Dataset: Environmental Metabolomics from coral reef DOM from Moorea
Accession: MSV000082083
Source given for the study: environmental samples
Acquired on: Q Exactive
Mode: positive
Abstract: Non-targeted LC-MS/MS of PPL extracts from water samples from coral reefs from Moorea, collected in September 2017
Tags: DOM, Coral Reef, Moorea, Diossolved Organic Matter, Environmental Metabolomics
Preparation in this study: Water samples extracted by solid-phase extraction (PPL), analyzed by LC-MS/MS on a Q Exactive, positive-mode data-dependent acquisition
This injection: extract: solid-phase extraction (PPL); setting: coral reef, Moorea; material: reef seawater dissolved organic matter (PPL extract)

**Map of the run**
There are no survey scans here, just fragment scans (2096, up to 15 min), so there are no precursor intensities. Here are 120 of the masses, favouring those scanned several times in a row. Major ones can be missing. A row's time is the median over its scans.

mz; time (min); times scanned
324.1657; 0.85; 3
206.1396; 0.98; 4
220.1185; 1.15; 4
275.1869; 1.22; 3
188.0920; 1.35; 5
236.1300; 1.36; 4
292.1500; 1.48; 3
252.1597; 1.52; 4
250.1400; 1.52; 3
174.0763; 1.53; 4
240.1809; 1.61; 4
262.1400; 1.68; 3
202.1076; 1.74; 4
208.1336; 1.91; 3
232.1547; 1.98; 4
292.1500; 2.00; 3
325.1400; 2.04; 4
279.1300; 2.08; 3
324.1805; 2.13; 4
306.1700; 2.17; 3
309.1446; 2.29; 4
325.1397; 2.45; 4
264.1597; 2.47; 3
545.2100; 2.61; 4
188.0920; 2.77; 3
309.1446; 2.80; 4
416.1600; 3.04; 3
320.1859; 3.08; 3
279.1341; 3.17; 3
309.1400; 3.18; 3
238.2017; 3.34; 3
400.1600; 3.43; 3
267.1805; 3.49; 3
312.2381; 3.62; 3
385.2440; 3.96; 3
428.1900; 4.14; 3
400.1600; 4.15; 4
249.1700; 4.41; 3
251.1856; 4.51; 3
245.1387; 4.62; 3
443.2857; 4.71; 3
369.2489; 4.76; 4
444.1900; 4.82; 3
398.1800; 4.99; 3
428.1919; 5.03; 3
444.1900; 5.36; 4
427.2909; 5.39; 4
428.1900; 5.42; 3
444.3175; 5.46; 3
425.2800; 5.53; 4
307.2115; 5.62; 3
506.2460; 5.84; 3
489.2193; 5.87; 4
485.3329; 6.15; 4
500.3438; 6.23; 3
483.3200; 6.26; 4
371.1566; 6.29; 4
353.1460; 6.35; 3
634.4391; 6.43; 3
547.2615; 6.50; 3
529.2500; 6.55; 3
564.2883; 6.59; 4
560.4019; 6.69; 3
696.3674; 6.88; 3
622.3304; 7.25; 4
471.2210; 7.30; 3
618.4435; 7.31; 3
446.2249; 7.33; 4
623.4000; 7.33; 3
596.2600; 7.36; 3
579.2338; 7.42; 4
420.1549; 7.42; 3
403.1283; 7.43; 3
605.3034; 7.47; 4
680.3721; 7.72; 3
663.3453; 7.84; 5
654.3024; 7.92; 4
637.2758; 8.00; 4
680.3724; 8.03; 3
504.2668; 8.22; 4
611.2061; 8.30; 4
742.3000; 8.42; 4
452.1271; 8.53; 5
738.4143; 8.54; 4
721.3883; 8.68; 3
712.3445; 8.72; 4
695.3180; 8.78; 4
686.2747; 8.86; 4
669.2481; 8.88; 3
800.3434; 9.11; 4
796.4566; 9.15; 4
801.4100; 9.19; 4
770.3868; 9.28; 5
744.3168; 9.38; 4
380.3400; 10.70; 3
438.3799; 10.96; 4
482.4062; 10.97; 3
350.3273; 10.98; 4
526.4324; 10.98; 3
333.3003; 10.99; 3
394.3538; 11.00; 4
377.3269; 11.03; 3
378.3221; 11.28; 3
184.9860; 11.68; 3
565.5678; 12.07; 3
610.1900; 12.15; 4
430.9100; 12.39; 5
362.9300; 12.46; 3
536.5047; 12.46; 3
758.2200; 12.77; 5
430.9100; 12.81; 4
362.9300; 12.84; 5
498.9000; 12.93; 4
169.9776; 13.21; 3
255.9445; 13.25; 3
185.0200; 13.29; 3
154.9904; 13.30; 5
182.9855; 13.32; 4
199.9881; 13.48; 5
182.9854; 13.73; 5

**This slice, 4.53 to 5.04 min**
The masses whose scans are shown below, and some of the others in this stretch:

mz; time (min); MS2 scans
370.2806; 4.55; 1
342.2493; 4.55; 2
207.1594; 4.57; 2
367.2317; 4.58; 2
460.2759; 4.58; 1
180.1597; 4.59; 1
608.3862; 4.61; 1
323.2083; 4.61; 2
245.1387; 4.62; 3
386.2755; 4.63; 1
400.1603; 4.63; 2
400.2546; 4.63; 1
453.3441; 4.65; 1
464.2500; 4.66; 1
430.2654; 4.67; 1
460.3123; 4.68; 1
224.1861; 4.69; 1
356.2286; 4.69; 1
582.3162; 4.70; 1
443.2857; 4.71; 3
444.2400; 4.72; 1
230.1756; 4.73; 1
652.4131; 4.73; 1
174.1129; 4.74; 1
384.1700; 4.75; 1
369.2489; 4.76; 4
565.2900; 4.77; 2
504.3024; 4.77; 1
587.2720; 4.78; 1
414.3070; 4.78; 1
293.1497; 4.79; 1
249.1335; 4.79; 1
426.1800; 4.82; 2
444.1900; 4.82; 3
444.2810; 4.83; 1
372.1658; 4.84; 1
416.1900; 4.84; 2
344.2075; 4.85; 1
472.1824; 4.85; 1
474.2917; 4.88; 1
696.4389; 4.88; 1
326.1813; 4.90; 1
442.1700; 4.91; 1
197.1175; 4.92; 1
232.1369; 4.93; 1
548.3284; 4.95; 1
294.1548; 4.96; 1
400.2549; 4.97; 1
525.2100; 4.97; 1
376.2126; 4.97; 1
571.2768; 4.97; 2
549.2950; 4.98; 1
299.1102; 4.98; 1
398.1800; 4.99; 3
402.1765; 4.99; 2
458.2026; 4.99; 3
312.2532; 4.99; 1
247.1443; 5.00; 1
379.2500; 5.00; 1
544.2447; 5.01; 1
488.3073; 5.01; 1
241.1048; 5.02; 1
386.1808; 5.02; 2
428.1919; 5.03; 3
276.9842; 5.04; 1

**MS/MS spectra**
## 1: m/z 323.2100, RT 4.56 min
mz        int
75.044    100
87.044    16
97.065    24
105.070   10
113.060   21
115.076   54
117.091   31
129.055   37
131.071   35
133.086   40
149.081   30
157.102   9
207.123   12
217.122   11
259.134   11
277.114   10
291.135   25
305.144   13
Small ions: 157.102 C12H13+, 133.086 C6H13O3+, 131.071 C6H11O3+, 117.091 C6H13O2+, 115.076 C6H11O2+, 113.060 C6H9O2+, 105.070 C8H9+, 97.065 C6H9O+, 87.044 C4H7O2+, 75.044 C3H7O2+. Often a marker: 133.086 (polyethylene glycol unit); isomers are possible. No formula scored well. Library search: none.

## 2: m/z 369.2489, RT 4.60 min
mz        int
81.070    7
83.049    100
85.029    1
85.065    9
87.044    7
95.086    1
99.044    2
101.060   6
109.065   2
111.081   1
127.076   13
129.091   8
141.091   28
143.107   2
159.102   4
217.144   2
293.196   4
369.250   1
C17H37O8+; most likely C17H36O8 as [M+H]+. No structure assigned. Estimated probability 0.83.
Peaks:
  369.250: C17H37O8+ (precursor)
  141.091: C8H13O2+
  129.091: C7H13O2+
  127.076: C7H11O2+
  101.060: C5H9O2+
  87.044: C4H7O2+
  85.065: C5H9O+
  83.049: C5H7O+
  81.070: C6H9+

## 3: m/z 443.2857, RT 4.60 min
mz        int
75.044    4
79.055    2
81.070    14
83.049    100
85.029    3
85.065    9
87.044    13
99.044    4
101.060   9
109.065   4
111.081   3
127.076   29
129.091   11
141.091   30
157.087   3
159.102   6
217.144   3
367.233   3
Tentative composition C20H43O10+. Estimated probability 0.61.
Peaks:
  159.102: C8H15O3+
  141.091: C8H13O2+
  129.091: C7H13O2+
  127.076: C7H11O2+
  109.065: C7H9O+
  101.060: C5H9O2+
  99.044: C5H7O2+
  87.044: C4H7O2+
  85.065: C5H9O+
  83.049: C5H7O+
  81.070: C6H9+
  75.044: C3H7O2+

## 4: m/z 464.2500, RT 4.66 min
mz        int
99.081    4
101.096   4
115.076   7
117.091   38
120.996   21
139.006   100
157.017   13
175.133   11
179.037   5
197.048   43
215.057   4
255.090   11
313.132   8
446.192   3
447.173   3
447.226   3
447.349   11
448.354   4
Small ions: 117.091 C6H13O2+, 115.076 C6H11O2+. No formula scored well. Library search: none.

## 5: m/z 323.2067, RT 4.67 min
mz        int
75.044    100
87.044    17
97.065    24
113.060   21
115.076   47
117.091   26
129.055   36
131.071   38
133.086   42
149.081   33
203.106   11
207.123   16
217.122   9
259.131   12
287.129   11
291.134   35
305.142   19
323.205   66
Small ions: 149.081 C6H13O4+, 133.086 C6H13O3+, 131.071 C6H11O3+, 117.091 C6H13O2+, 115.076 C6H11O2+, 113.060 C6H9O2+, 97.065 C6H9O+, 87.044 C4H7O2+, 75.044 C3H7O2+. Often a marker: 133.086 (polyethylene glycol unit); isomers are possible. Tentative formulas, best first: C15H31O7+, score 0.38. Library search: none.

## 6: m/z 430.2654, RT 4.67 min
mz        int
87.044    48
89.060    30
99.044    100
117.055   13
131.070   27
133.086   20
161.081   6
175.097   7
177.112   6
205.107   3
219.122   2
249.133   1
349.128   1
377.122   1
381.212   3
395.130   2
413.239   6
Tentatively COC(=O)CCOCCOCCOCCOCCOCCOCCOCCO or a related isomer (C18H36O10, [M+NH4]+). Estimated probability 0.51.
Chance of each structure for C18H36O10 [M+NH4]+:
  COC(=O)CCOCCOCCOCCOCCOCCOCCOCCO, p=0.27
  not listed, p=0.73
Peaks:
  413.239: C18H37O10+ (NH3 lost)
  177.112: C8H17O4+
  175.097: C8H15O4+
  161.081: C7H13O4+
  133.086: C6H13O3+
  131.070: C6H11O3+
  117.055: C5H9O3+
  99.044: C5H7O2+
  89.060: C4H9O2+
  87.044: C4H7O2+

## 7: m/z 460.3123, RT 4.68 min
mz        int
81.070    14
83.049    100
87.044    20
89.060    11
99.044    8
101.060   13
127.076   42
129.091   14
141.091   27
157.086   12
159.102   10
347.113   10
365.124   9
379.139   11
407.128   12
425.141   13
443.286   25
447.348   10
C20H46NO10+; most likely C20H42O10 as [M+NH4]+. No structure assigned. Estimated probability 0.87.
Chance of each structure for C20H42O10 [M+NH4]+:
  CC(O)COCC(COCCOCCOCCO)(COCC(C)O)COCC(C)O (in silico), p=0.10
  1,2,3,4,5-pentakis(2-methoxyethoxy)pentane, COCCOCC(OCCOC)C(OCCOC)C(COCCOC)OCCOC, p=0.04
  not listed, p=0.86
Peaks:
  443.286: C20H43O10+ (NH3 lost)
  159.102: C8H15O3+
  157.086: C8H13O3+
  141.091: C8H13O2+
  129.091: C7H13O2+
  127.076: C7H11O2+
  101.060: C5H9O2+
  99.044: C5H7O2+
  89.060: C4H9O2+
  87.044: C4H7O2+
  83.049: C5H7O+
  81.070: C6H9+

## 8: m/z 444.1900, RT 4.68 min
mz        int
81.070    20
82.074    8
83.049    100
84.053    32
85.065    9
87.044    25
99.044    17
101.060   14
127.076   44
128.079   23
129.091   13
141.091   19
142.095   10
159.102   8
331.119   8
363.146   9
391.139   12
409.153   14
Neutral losses: H2O + NH3 to 409.153. Small ions: 159.102 C8H15O3+, 141.091 C8H13O2+, 129.091 C7H13O2+, 127.076 C7H11O2+, 101.060 C5H9O2+, 99.044 C5H7O2+, 87.044 C4H7O2+, 85.065 C5H9O+, 83.049 C5H7O+, 81.070 C6H9+. No formula scored well. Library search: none.

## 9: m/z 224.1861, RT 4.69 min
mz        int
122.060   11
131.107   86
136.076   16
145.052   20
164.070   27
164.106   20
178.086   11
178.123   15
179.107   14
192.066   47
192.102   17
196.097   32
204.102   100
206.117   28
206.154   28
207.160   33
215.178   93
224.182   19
C10H26NO4+; most likely C10H22O4 as [M+NH4]+. No structure assigned.

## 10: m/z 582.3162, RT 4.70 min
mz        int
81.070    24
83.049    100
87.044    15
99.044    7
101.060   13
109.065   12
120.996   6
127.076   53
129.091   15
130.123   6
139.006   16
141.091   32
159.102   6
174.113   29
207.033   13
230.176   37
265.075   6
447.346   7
Tentative composition C23H52NO13S+. Estimated probability 0.59.
Peaks:
  265.075: C10H17O6S+
  230.176: C12H24NO3+
  207.033: C7H11O5S+
  174.113: C8H16NO3+
  159.102: C8H15O3+
  141.091: C8H13O2+
  139.006: C3H7O4S+
  129.091: C7H13O2+
  127.076: C7H11O2+
  120.996: C3H5O3S+
  109.065: C7H9O+
  101.060: C5H9O2+
  99.044: C5H7O2+
  87.044: C4H7O2+
  83.049: C5H7O+
  81.070: C6H9+

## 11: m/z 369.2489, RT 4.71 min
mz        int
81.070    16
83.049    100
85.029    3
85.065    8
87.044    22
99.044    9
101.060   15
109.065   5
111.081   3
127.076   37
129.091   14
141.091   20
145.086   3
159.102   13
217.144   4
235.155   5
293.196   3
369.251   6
C17H37O8+; most likely C17H36O8 as [M+H]+. No structure assigned. Estimated probability 0.82.
Peaks:
  369.251: C17H37O8+ (precursor)
  235.155: C11H23O5+
  159.102: C8H15O3+
  141.091: C8H13O2+
  129.091: C7H13O2+
  127.076: C7H11O2+
  109.065: C7H9O+
  101.060: C5H9O2+
  99.044: C5H7O2+
  87.044: C4H7O2+
  85.065: C5H9O+
  83.049: C5H7O+
  81.070: C6H9+

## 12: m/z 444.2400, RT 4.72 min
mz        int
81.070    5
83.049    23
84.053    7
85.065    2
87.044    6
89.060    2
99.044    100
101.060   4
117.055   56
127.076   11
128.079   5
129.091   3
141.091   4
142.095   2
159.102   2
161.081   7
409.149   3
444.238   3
Small ions: 161.081 C7H13O4+, 127.076 C7H11O2+, 117.055 C5H9O3+, 99.044 C5H7O2+, 87.044 C4H7O2+, 83.049 C5H7O+, 81.070 C6H9+. Tentative formulas, best first: C25H34NO6+, score 0.21. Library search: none.

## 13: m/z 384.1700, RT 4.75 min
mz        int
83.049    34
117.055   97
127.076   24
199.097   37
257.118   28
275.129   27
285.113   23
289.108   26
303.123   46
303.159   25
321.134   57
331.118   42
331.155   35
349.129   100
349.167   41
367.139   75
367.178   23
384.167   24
Reads as metal adduct ion. Estimated probability 0.78.

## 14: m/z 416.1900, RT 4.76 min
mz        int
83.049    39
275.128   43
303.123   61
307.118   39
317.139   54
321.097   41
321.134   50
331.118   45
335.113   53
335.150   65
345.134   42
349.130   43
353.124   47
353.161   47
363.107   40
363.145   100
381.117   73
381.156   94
Small ions: 83.049 C5H7O+. No formula scored well. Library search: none.

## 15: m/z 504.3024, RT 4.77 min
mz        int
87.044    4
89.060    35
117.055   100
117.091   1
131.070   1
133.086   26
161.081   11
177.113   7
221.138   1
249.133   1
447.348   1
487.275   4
[M+NH4]+ of C21H42O12, probably COC(=O)COCCOCCOCCOCCOCCOCCOCCOCCOCCO. Estimated probability 0.78. Class: Carboxylic acids and derivatives.
Chance of each structure for C21H42O12 [M+NH4]+:
  COC(=O)COCCOCCOCCOCCOCCOCCOCCOCCOCCO, p=0.78
  not listed, p=0.22
Peaks:
  177.113: C8H17O4+ (*CCOCCOCCOCCO)
  161.081: C7H13O4+
  133.086: C6H13O3+ (*CCOCCOCCO)
  117.055: C5H9O3+
  89.060: C4H9O2+ (*CCOCCO)
  87.044: C4H7O2+

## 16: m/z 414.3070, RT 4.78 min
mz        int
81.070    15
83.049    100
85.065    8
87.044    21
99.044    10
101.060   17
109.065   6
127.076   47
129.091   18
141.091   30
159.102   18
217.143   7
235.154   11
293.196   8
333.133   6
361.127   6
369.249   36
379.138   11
Tentative composition C19H44NO8+. Estimated probability 0.59.
Peaks:
  369.249: C17H37O8+ (C2H7N lost)
  217.143: C11H21O4+
  159.102: C8H15O3+
  141.091: C8H13O2+
  129.091: C7H13O2+
  127.076: C7H11O2+
  109.065: C7H9O+
  101.060: C5H9O2+
  99.044: C5H7O2+
  87.044: C4H7O2+
  85.065: C5H9O+
  83.049: C5H7O+
  81.070: C6H9+

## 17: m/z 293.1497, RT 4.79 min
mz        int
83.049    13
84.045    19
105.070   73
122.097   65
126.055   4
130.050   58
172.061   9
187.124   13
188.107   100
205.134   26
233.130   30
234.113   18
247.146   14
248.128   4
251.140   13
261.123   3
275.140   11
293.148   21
[M+H]+ of C15H20N2O4, probably 2-acetamido-5-oxo-5-(2-phenylethylamino)pentanoic acid, CC(=O)NC(CCC(=O)NCCc1ccccc1)C(=O)O. Estimated probability 0.70. Class: Carboxylic acids and derivatives.
Chance of each structure for C15H20N2O4 [M+H]+:
  2-acetamido-5-oxo-5-(2-phenylethylamino)pentanoic acid, CC(=O)NC(CCC(=O)NCCc1ccccc1)C(=O)O, p=0.70
  not listed, p=0.30
Peaks:
  293.148: C15H21N2O4+ (precursor)
  275.140: C15H19N2O3+ (H2O lost)
  251.140: C13H19N2O3+ (C2H2O lost)
  248.128: C14H18NO3+ (CH3NO lost)
  234.113: C13H16NO3+ (*C(CCC(=O)NCCc1ccccc1)C(=O)O)
  233.130: C13H17N2O2+ (C2H4O2 lost)
  205.134: C12H17N2O+ (C3H4O3 lost)
  188.107: C12H14NO+
  187.124: C12H15N2+
  172.061: C7H10NO4+ (*C(=O)CCC(NC(C)=O)C(=O)O)
  130.050: C5H8NO3+ (*CC(NC(C)=O)C(=O)O)
  126.055: C6H8NO2+
  122.097: C8H12N+ (*NCCc1ccccc1)
  105.070: C8H9+ (*CCc1ccccc1)
  84.045: C4H6NO+
  83.049: C5H7O+

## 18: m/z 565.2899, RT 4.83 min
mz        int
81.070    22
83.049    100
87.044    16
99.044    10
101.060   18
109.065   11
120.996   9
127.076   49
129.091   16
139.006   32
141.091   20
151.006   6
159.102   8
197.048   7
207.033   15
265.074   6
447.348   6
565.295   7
Small ions: 159.102 C8H15O3+, 141.091 C8H13O2+, 129.091 C7H13O2+, 127.076 C7H11O2+, 109.065 C7H9O+, 101.060 C5H9O2+, 99.044 C5H7O2+, 87.044 C4H7O2+, 83.049 C5H7O+, 81.070 C6H9+. Tentative formulas, best first: C23H49O13S+, score 0.14. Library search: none.

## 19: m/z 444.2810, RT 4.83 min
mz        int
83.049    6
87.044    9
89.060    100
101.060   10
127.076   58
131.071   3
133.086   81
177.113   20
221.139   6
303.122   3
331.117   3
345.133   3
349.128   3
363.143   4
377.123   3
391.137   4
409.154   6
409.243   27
C19H42NO10+; most likely C19H38O10 as [M+NH4]+. No structure assigned. Estimated probability 0.88.
Peaks:
  409.243: C19H37O9+ (H2O + NH3 lost)
  221.139: C10H21O5+
  177.113: C8H17O4+
  133.086: C6H13O3+
  127.076: C7H11O2+
  101.060: C5H9O2+
  89.060: C4H9O2+
  87.044: C4H7O2+
  83.049: C5H7O+

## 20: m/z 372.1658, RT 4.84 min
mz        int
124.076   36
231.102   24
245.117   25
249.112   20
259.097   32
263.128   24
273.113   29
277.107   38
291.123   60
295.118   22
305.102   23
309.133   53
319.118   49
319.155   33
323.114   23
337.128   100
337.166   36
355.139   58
The ion is C17H26NO8+. Estimated probability 1.00.
Peaks:
  355.139: C17H23O8+ (NH3 lost)
  337.128: C17H21O7+ (H2O + NH3 lost)
  323.114: C16H19O7+
  319.118: C17H19O6+ (2 H2O + NH3 lost)
  309.133: C16H21O6+ (CH5NO2 lost)
  305.102: C16H17O6+
  295.118: C15H19O6+ (C2H7NO2 lost)
  291.123: C16H19O5+
  277.107: C15H17O5+
  273.113: C16H17O4+
  263.128: C15H19O4+
  259.097: C15H15O4+
  249.112: C14H17O4+
  245.117: C15H17O3+
  231.102: C14H15O3+

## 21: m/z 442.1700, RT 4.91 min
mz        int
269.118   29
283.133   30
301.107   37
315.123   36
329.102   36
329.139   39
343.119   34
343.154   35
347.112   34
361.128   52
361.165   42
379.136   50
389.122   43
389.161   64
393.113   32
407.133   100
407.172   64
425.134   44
The ion is C20H28NO10+. Estimated probability 0.99.
Peaks:
  407.133: C20H23O9+ (H2O + NH3 lost)
  361.128: C19H21O7+
  347.112: C18H19O7+
  343.119: C19H19O6+
  329.139: C19H21O5+
  329.102: C18H17O6+
  315.123: C18H19O5+
  301.107: C17H17O5+
  283.133: C18H19O3+
  269.118: C17H17O3+

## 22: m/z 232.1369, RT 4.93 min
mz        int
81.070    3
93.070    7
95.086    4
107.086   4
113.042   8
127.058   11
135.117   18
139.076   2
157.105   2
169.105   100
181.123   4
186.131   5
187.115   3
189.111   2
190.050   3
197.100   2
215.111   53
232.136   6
The ion is C11H22NO2S+. Estimated probability 0.99. Class: Carboxylic acids and derivatives.
Peaks:
  232.136: C11H22NO2S+ (precursor)
  215.111: C11H19O2S+ (NH3 lost)
  186.131: C10H20NS+ (CH2O2 lost)
  169.105: C10H17S+ (CH5NO2 lost)
  135.117: C10H15+
  127.058: C7H11S+
  113.042: C6H9S+
  107.086: C8H11+
  95.086: C7H11+
  93.070: C7H9+

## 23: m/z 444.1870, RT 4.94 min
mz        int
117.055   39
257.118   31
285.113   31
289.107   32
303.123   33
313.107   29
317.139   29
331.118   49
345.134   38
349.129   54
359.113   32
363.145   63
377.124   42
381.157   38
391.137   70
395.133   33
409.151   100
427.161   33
C20H30NO10+; most likely C20H26O10 as [M+NH4]+. No structure assigned. Estimated probability 0.98.
Peaks:
  427.161: C20H27O10+ (NH3 lost)
  409.151: C20H25O9+ (H2O + NH3 lost)
  377.124: C19H21O8+
  363.145: C19H23O7+
  359.113: C19H19O7+
  349.129: C18H21O7+
  345.134: C19H21O6+
  331.118: C18H19O6+
  317.139: C18H21O5+
  313.107: C18H17O5+
  303.123: C17H19O5+
  285.113: C17H17O4+
  117.055: C5H9O3+

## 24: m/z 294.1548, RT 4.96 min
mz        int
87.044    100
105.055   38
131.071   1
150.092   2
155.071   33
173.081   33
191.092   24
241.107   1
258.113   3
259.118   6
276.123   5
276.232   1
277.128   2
[M+NH4]+ of C12H20O7; best candidate, uncertain: 3R-[3R-(3R-Hydroxybutyryloxy)-butyryloxy)buteric acid, CC(O)CC(=O)OC(C)CC(=O)OC(C)CC(=O)O. Estimated probability 0.70. Class: Carboxylic acids and derivatives.
Chance of each structure for C12H20O7 [M+NH4]+:
  3R-[3R-(3R-Hydroxybutyryloxy)-butyryloxy)buteric acid, CC(O)CC(=O)OC(C)CC(=O)OC(C)CC(=O)O, p=0.70
  not listed, p=0.30
Peaks:
  259.118: C12H19O6+ (H2O + NH3 lost)
  191.092: C8H15O5+
  173.081: C8H13O4+
  155.071: C8H11O3+
  105.055: C4H9O3+
  87.044: C4H7O2+

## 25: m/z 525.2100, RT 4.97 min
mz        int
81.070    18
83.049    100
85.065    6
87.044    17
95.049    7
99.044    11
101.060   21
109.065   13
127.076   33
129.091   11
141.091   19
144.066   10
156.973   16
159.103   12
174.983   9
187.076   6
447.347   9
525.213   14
Small ions: 144.066 C6H10NO3+, 141.091 C8H13O2+, 129.091 C7H13O2+, 127.076 C7H11O2+, 109.065 C7H9O+, 101.060 C5H9O2+, 99.044 C5H7O2+, 95.049 C6H7O+, 87.044 C4H7O2+, 85.065 C5H9O+, 83.049 C5H7O+, 81.070 C6H9+. No formula scored well. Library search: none.

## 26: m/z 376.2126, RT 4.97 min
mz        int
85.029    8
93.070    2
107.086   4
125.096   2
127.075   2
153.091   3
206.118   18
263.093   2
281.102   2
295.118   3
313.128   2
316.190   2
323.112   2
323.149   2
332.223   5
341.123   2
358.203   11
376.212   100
C21H30NO5+; most likely C21H29NO5 as [M+H]+. No structure assigned. Estimated probability 0.75.
Peaks:
  376.212: C21H30NO5+ (precursor)
  358.203: C21H28NO4+ (H2O lost)
  332.223: C20H30NO3+ (CO2 lost)
  316.190: C19H26NO3+ (C2H4O2 lost)
  263.093: C14H15O5+
  206.118: C12H16NO2+
  153.091: C9H13O2+
  127.075: C7H11O2+
  125.096: C8H13O+
  107.086: C8H11+
  93.070: C7H9+
  85.029: C4H5O2+

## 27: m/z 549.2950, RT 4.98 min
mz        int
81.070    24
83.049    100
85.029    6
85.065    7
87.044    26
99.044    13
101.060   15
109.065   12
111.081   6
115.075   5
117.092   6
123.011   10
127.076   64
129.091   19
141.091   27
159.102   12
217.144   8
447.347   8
Tentative formulas, best first: C25H46N2O9P+, score 0.76; C23H49O12S+, score 0.24. Top candidate: [M+H]+ of C25H45N2O9P. Under C25H46N2O9P+: fragments: 217.144 C11H21O4+, 159.102 C8H15O3+, 141.091 C8H13O2+, 129.091 C7H13O2+, 127.076 C7H11O2+, 117.092 C6H13O2+, 115.075 C6H11O2+, 111.081 C7H11O+, 109.065 C7H9O+, 101.060 C5H9O2+, 99.044 C5H7O2+, 87.044 C4H7O2+, 85.065 C5H9O+, 85.029 C4H5O2+, 83.049 C5H7O+, 81.070 C6H9+. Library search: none.

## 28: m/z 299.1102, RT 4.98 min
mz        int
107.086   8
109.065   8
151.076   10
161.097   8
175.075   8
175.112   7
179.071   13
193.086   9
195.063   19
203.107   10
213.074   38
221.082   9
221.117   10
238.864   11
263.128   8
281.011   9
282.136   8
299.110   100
Comes out with scan 24, and the two masses fit one molecule, C12H20O7, as [M+NH4]+ there and [M+Na]+ here. The ion is then C12H20NaO7+.
Chance of each structure for C12H20O7 [M+Na]+:
  3R-[3R-(3R-Hydroxybutyryloxy)-butyryloxy)buteric acid, CC(O)CC(=O)OC(C)CC(=O)OC(C)CC(=O)O, p=0.20
  not listed, p=0.80
Peaks:
  299.110: C12H20NaO7+ (precursor)
  221.082: C12H13O4+
  213.074: C8H14NaO5+ (C4H6O2 lost)
  195.063: C8H12NaO4+
  193.086: C11H13O3+
  179.071: C10H11O3+
  175.075: C11H11O2+
  161.097: C11H13O+
  151.076: C9H11O2+
  109.065: C7H9O+
  107.086: C8H11+

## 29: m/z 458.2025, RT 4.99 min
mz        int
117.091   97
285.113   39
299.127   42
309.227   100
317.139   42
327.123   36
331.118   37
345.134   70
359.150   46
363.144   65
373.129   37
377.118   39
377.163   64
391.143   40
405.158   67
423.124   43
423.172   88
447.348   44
The ion is C21H32NO10+.

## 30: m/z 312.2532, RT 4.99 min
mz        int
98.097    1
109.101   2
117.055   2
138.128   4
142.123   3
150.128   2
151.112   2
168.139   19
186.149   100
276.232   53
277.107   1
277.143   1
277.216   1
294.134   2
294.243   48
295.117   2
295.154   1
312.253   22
C18H34NO3+; most likely C18H33NO3 as [M+H]+. No structure assigned. Estimated probability 0.87.
Peaks:
  312.253: C18H34NO3+ (precursor)
  294.243: C18H32NO2+ (H2O lost)
  276.232: C18H30NO+ (2 H2O lost)
  186.149: C10H20NO2+
  168.139: C10H18NO+

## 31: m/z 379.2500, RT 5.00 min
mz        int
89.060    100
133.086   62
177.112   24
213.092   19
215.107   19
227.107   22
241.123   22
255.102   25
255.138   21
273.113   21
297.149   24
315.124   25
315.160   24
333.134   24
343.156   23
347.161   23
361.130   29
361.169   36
Tentative composition C22H35O5+. Some main peaks are unassigned, so the spectrum may be mixed.

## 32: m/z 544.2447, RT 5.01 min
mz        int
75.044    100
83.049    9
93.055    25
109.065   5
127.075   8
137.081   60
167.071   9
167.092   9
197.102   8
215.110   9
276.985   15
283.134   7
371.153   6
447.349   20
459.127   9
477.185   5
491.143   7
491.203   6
Small ions: 167.092 C6H15O5+, 137.081 C5H13O4+, 127.075 C7H11O2+, 93.055 C3H9O3+, 83.049 C5H7O+, 75.044 C3H7O2+. No formula scored well. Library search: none.

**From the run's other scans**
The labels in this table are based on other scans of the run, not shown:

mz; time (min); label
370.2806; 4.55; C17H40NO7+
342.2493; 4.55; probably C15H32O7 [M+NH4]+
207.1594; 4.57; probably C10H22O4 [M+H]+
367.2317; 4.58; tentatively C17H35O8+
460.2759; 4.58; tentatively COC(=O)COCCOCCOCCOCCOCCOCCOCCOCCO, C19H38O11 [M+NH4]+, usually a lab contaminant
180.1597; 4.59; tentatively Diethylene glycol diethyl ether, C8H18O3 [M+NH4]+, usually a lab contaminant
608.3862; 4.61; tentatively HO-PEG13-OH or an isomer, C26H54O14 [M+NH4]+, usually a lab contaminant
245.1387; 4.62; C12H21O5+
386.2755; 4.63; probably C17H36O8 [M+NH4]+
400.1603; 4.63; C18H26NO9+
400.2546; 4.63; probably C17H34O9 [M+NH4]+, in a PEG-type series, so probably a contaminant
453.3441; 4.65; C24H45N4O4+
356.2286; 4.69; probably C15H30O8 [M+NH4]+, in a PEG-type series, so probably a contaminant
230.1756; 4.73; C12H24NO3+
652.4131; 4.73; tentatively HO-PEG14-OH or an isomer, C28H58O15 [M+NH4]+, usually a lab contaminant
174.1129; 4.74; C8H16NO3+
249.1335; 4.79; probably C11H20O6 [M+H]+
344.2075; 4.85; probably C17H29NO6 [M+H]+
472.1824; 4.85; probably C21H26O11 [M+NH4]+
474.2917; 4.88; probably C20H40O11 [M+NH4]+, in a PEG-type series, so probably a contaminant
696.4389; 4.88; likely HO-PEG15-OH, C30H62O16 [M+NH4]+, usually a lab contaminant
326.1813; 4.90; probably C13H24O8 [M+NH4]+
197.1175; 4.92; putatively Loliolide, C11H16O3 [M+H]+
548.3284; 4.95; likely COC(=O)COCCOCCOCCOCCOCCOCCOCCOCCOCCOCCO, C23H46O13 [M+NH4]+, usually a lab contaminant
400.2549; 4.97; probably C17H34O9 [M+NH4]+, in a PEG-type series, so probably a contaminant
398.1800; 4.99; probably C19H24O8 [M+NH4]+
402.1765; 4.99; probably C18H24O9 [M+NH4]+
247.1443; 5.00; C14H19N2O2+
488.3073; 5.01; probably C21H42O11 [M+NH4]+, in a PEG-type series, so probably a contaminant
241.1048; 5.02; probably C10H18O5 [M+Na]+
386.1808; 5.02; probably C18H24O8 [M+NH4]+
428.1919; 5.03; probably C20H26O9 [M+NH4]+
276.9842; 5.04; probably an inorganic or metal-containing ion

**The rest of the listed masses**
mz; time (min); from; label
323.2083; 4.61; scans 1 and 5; unlabelled
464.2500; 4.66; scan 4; unlabelled
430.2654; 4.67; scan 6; tentatively COC(=O)CCOCCOCCOCCOCCOCCOCCOCCO or an isomer, C18H36O10 [M+NH4]+, usually a lab contaminant
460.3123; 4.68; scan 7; probably C20H42O10 [M+NH4]+, in a PEG-type series, so probably a contaminant
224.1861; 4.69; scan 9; probably C10H22O4 [M+NH4]+
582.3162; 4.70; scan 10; tentatively C23H52NO13S+
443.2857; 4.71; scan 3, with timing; probably [M+H]+ of the molecule that gives 460.3123 (C20H42O10), in a PEG-type series, so probably a contaminant
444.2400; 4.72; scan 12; unlabelled
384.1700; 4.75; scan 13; probably a metal adduct ion
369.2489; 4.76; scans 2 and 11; probably C17H36O8 [M+H]+
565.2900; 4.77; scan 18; unlabelled
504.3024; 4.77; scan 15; likely COC(=O)COCCOCCOCCOCCOCCOCCOCCOCCOCCO, C21H42O12 [M+NH4]+, usually a lab contaminant
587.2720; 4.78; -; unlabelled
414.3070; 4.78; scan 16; tentatively C19H44NO8+
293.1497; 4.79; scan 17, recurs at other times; likely 2-acetamido-5-oxo-5-(2-phenylethylamino)pentanoic acid, C15H20N2O4 [M+H]+ (perhaps background, or a peak's tail)
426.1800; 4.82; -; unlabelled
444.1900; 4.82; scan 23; probably C20H26O10 [M+NH4]+
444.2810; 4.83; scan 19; probably C19H38O10 [M+NH4]+, in a PEG-type series, so probably a contaminant
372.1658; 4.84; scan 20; C17H26NO8+
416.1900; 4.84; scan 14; unlabelled
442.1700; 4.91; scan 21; C20H28NO10+
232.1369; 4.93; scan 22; C11H22NO2S+
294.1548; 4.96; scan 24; tentatively 3R-[3R-(3R-Hydroxybutyryloxy)-butyryloxy)buteric acid, C12H20O7 [M+NH4]+
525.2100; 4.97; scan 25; unlabelled
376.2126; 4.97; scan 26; probably C21H29NO5 [M+H]+
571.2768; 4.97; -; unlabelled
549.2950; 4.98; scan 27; unlabelled
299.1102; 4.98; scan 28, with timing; probably [M+Na]+ of the molecule that gives 294.1548 (C12H20O7)
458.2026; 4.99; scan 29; probably C21H32NO10+
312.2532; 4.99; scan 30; probably C18H33NO3 [M+H]+
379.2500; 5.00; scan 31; tentatively C22H35O5+ (the spectrum may be mixed)
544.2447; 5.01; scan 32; unlabelled

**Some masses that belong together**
- At 4.68 min, 2 masses probably come from one molecule, C20H42O10, in a PEG-type series, so probably a contaminant: 460.3123 [M+NH4]+ and 443.2857 [M+H]+.
- At 4.96 min, 2 masses probably come from one molecule, tentatively 3R-[3R-(3R-Hydroxybutyryloxy)-butyryloxy)buteric acid (C12H20O7): 294.1548 [M+NH4]+ and 299.1102 [M+Na]+.